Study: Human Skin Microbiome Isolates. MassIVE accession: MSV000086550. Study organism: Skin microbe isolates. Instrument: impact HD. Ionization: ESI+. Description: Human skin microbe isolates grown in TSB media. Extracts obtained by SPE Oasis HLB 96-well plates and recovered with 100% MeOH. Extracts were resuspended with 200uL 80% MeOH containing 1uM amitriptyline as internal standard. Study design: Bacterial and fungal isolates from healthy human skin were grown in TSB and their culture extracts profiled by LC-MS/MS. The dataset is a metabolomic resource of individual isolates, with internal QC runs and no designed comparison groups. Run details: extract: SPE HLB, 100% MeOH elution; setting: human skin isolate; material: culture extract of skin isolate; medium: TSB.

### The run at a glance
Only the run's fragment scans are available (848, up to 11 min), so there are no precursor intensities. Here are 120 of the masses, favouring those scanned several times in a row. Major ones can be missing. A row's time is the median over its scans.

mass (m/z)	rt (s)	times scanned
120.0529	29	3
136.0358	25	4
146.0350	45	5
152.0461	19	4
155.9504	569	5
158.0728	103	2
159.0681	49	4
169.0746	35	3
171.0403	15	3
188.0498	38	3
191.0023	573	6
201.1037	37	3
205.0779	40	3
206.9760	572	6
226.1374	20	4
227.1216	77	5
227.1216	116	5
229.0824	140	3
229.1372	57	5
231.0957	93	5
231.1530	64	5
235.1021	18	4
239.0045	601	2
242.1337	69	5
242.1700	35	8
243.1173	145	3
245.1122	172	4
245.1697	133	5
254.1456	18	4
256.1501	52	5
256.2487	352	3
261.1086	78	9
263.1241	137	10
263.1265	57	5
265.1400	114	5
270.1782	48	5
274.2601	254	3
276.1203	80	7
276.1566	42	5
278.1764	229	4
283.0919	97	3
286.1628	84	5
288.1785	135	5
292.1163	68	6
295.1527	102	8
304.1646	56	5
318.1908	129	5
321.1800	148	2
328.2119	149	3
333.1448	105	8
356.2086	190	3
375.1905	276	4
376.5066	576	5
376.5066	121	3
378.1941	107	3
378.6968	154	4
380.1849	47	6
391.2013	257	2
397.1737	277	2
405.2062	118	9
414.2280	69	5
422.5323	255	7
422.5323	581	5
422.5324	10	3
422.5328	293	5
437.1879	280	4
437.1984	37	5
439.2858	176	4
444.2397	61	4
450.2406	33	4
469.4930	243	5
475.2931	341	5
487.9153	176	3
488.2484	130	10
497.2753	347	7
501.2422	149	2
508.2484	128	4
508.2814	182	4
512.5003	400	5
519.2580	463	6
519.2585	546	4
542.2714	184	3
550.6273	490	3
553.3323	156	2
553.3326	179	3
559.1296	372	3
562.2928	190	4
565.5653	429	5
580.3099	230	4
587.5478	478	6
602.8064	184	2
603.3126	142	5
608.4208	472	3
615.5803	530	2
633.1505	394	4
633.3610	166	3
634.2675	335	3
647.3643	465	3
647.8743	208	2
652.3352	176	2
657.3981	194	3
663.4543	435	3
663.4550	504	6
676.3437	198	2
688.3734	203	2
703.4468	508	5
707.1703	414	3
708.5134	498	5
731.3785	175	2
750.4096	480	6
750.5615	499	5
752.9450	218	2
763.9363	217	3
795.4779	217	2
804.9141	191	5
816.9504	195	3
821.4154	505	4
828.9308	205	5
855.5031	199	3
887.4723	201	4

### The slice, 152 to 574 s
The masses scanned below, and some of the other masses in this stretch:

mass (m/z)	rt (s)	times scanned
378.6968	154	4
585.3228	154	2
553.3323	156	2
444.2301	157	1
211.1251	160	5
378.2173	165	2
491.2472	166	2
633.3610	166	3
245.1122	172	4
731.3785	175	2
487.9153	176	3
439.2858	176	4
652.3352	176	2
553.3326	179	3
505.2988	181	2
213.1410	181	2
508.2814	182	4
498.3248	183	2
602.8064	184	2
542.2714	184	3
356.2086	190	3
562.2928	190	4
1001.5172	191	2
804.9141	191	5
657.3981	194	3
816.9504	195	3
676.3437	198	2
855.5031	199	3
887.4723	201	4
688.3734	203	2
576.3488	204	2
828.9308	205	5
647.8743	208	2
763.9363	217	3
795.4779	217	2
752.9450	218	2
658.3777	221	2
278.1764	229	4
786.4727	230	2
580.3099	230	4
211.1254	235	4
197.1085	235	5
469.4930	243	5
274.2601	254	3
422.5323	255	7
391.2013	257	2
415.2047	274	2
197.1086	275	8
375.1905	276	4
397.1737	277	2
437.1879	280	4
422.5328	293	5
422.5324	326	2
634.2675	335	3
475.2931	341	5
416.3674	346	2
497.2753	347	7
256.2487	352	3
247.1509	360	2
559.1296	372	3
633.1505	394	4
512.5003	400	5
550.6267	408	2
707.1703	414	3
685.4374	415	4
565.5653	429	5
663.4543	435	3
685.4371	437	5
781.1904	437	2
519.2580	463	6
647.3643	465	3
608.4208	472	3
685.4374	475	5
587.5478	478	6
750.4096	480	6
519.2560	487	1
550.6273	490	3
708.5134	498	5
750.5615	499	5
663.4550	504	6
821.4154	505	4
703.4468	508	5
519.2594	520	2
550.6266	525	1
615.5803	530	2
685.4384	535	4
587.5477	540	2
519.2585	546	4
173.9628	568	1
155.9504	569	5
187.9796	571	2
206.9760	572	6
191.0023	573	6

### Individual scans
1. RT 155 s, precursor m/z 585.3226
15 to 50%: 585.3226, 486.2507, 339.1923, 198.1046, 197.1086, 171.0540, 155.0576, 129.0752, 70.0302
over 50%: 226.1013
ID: No confident match or formula.

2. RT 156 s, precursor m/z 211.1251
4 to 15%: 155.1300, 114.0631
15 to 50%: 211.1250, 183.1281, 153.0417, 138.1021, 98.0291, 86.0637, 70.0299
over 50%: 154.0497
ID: No annotation.

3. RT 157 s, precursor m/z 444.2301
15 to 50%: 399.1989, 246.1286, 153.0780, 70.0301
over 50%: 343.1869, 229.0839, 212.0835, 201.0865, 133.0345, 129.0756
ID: Not annotated.

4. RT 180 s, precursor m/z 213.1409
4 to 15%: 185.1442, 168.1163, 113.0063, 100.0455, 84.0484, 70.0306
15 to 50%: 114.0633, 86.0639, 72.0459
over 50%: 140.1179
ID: Unknown.

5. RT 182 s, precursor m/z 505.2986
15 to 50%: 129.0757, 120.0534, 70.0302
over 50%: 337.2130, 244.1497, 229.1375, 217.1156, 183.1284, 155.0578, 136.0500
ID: Low-mass fragments fit 136.0500 C6H6N3O+.

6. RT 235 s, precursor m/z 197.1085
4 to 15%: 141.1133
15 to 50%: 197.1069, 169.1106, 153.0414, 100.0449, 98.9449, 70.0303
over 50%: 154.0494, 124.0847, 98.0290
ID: Not annotated.

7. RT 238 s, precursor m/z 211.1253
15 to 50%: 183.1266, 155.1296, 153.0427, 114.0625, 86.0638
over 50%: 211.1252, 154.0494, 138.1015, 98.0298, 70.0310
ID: No annotation.

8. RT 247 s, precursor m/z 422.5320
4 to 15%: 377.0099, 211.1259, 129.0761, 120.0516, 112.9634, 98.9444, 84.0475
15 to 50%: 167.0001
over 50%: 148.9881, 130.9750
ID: Likely inorganic or metal-containing ion.

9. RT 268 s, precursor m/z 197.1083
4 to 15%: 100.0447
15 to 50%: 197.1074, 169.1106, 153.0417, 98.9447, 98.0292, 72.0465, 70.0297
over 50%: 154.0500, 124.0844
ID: Not annotated.

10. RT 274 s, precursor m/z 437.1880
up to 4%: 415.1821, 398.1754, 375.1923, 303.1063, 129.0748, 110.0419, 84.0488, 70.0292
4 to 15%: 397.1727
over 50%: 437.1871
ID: Low-mass fragments fit 70.0292 C3H4NO+.

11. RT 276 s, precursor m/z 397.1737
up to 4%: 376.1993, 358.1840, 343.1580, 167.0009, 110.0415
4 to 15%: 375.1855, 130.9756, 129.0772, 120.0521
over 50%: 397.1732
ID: Best ion formula, uncertain: C20H26N2NaO5+. A better scan would help confirm this.

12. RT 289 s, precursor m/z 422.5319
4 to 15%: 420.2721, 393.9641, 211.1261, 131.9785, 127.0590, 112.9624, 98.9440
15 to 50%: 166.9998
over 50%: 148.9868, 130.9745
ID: Likely inorganic or metal-containing ion.

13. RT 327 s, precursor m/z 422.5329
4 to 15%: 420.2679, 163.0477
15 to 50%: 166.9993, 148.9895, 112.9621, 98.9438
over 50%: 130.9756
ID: Likely inorganic or metal-containing ion.

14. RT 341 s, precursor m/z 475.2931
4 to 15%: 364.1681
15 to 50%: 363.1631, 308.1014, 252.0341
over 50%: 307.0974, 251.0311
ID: Best ion formula, uncertain: C26H35N8O+. Another ion of the same compound would help confirm this. Some main peaks are unassigned, so the spectrum may be mixed.

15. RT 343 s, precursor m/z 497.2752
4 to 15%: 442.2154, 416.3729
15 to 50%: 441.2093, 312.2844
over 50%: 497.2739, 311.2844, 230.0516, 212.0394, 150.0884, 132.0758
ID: Best ion formula, uncertain: C27H37N4O5+. A better scan would help confirm this.

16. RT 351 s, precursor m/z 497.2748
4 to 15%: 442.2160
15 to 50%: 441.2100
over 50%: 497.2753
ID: Best ion formula, uncertain: C27H37N4O5+. A better scan would help confirm this.

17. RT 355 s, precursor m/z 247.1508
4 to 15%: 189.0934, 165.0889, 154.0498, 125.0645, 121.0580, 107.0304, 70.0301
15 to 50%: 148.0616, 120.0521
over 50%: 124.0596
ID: Unknown.

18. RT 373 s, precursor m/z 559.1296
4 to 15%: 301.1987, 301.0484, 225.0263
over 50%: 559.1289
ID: Best ion formula, uncertain: C26H25ClN6NaO3S+. A better scan would help confirm this.
Structure candidates for C26H25ClN6O3S [M+Na]+, most likely first:
- 0.08 N#CCCN(C1CCCC1)S(=O)(=O)c1ccc(Nc2ncc3c(n2)-c2ccc(Cl)cc2NC(=O)C3)cc1
- 0.03 [C-]#[N+]CCN(C1CCCC1)S(=O)(=O)c1ccc(Nc2ncc3c(n2)-c2ccc(Cl)cc2NC(=O)C3)cc1
- 0.89 none of these

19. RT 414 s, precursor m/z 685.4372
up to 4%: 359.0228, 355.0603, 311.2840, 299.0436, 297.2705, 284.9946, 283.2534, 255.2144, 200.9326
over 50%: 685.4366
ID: Ion formula C42H63NaO4P+; adduct and structure open. Another ion of the same compound would help confirm this.

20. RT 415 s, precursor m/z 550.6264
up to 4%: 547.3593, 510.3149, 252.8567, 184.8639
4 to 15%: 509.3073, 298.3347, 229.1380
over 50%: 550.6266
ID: Likely inorganic or metal-containing ion. A better scan would help confirm this.

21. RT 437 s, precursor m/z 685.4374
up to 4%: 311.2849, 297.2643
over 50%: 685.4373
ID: Best ion formula, uncertain: C37H67O7P2+. A better scan would help confirm this.

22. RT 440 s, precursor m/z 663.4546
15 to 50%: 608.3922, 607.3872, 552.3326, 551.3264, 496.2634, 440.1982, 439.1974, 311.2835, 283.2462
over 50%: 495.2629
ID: Ion formula C42H64O4P+; adduct and structure open. A better scan would help confirm this.

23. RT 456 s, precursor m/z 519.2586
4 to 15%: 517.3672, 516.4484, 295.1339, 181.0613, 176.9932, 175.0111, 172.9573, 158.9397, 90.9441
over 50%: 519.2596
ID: Best ion formula, uncertain: C27H34F3N4O3+. A better scan would help confirm this.

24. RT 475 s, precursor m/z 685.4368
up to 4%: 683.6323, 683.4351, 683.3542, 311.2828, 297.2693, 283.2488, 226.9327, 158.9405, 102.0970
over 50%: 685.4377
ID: Ion formula C42H63NaO4P+; adduct and structure open. Another ion of the same compound would help confirm this.

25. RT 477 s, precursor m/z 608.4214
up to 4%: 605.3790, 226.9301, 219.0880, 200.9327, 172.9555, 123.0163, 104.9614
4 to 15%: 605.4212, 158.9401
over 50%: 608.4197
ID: Best ion formula, uncertain: C31H64NO6P2+. A better scan would help confirm this.

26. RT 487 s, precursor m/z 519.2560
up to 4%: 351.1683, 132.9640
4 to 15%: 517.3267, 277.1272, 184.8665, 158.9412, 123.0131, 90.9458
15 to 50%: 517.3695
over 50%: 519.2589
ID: Best ion formula, uncertain: C26H40NaO9+. A better scan would help confirm this.

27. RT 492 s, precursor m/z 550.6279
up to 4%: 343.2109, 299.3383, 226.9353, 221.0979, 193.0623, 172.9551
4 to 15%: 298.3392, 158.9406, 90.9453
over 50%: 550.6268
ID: Likely inorganic or metal-containing ion. A better scan would help confirm this.

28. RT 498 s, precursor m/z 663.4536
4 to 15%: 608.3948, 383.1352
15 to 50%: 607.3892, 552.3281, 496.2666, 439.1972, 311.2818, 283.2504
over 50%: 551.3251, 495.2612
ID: Mass differences fit C4H8 to 607.3892. Ion formula C42H64O4P+; adduct and structure open. A better scan would help confirm this.

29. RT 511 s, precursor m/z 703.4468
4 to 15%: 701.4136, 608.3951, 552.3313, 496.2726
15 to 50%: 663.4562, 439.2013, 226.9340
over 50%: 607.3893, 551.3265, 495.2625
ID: Fragments: 495.2625 C28H41NaO4P+, 439.2013 C24H33NaO4P+. Best ion formula, uncertain: C42H65NaO5P+.

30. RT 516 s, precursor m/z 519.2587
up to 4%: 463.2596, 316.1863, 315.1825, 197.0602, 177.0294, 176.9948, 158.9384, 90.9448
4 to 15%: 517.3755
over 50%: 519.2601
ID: Ion formula C27H34F3N4O3+; adduct and structure open. Likely class: Indoles and derivatives. A better scan would help confirm this.

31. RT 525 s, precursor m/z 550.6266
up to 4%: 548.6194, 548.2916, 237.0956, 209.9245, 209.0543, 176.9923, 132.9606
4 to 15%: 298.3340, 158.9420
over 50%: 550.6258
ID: Likely inorganic or metal-containing ion. A better scan would help confirm this.

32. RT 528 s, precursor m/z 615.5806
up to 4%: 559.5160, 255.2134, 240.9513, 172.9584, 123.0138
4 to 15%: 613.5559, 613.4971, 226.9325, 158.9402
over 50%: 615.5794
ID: Mass differences fit C4H8 to 559.5160. Best ion formula, uncertain: C38H76N2NaO2+. A better scan would help confirm this.

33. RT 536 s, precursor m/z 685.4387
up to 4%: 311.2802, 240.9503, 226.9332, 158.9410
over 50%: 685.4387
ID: Best ion formula, uncertain: C42H63NaO4P+. Another ion of the same compound would help confirm this.

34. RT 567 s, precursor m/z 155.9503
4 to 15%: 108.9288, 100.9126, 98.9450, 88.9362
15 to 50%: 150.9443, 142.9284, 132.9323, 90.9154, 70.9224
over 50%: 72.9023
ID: Likely inorganic or metal-containing ion.

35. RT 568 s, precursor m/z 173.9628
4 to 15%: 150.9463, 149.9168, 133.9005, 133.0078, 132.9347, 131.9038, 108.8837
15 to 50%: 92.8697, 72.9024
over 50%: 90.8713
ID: Likely inorganic or metal-containing ion.

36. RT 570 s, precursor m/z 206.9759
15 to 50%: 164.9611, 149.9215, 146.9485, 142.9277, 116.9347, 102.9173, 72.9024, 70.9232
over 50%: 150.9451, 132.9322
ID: Likely inorganic or metal-containing ion.

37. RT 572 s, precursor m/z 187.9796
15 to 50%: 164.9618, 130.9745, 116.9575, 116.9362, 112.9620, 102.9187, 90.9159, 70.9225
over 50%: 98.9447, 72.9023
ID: Likely inorganic or metal-containing ion.

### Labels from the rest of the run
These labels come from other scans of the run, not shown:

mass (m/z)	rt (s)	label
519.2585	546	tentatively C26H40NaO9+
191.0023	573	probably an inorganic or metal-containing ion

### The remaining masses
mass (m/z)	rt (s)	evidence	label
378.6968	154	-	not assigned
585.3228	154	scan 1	not assigned
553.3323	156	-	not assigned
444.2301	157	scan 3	not assigned
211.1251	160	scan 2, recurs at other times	not assigned (perhaps background, or a peak's tail)
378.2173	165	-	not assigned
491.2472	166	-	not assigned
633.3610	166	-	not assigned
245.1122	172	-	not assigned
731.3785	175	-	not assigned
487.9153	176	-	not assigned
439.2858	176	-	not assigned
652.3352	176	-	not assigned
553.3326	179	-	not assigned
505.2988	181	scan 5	not assigned
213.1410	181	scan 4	not assigned
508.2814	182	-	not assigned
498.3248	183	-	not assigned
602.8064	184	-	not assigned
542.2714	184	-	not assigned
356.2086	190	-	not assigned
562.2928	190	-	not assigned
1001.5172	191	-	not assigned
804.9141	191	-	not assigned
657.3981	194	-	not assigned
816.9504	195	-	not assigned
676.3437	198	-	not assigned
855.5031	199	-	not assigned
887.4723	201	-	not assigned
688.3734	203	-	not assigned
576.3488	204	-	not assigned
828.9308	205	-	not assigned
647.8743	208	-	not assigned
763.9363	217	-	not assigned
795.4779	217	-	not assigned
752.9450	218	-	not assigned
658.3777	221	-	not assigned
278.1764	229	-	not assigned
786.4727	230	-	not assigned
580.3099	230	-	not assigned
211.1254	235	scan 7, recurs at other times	not assigned (perhaps background, or a peak's tail)
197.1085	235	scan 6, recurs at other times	not assigned (perhaps background, or a peak's tail)
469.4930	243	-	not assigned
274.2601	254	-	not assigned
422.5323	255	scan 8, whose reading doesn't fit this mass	not assigned
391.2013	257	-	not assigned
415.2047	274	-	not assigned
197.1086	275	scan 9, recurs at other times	not assigned (perhaps background, or a peak's tail)
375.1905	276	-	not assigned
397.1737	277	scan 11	tentatively C20H26N2NaO5+
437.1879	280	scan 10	not assigned
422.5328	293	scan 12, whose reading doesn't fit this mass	not assigned
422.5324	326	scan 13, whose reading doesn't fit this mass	not assigned
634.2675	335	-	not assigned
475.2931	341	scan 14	tentatively C26H35N8O+ (the spectrum may be mixed)
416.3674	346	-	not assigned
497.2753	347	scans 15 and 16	tentatively C27H37N4O5+
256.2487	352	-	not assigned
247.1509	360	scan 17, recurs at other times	not assigned (perhaps background, or a peak's tail)
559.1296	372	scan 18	tentatively C26H25ClN6NaO3S+
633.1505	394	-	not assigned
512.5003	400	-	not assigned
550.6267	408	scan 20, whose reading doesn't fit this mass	not assigned
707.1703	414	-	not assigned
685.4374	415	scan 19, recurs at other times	probably C42H63NaO4P+ (perhaps background, or a peak's tail)
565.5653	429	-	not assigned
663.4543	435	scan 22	probably C42H64O4P+
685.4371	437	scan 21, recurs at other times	tentatively C37H67O7P2+ (perhaps background, or a peak's tail)
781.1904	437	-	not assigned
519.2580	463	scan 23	tentatively C27H34F3N4O3+
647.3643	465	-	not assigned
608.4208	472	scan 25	tentatively C31H64NO6P2+
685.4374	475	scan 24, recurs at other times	probably C42H63NaO4P+ (perhaps background, or a peak's tail)
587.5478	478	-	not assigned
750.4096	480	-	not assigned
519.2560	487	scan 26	tentatively C26H40NaO9+
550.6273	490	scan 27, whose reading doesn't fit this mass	not assigned
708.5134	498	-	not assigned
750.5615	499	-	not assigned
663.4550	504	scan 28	probably C42H64O4P+
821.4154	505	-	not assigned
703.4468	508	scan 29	tentatively C42H65NaO5P+
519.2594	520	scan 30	probably C27H34F3N4O3+
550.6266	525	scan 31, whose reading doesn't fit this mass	not assigned
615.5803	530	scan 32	tentatively C38H76N2NaO2+
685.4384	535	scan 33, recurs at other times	tentatively C42H63NaO4P+ (perhaps background, or a peak's tail)
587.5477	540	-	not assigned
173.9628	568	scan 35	probably an inorganic or metal-containing ion
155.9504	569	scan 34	probably an inorganic or metal-containing ion
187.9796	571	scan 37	probably an inorganic or metal-containing ion
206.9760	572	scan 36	probably an inorganic or metal-containing ion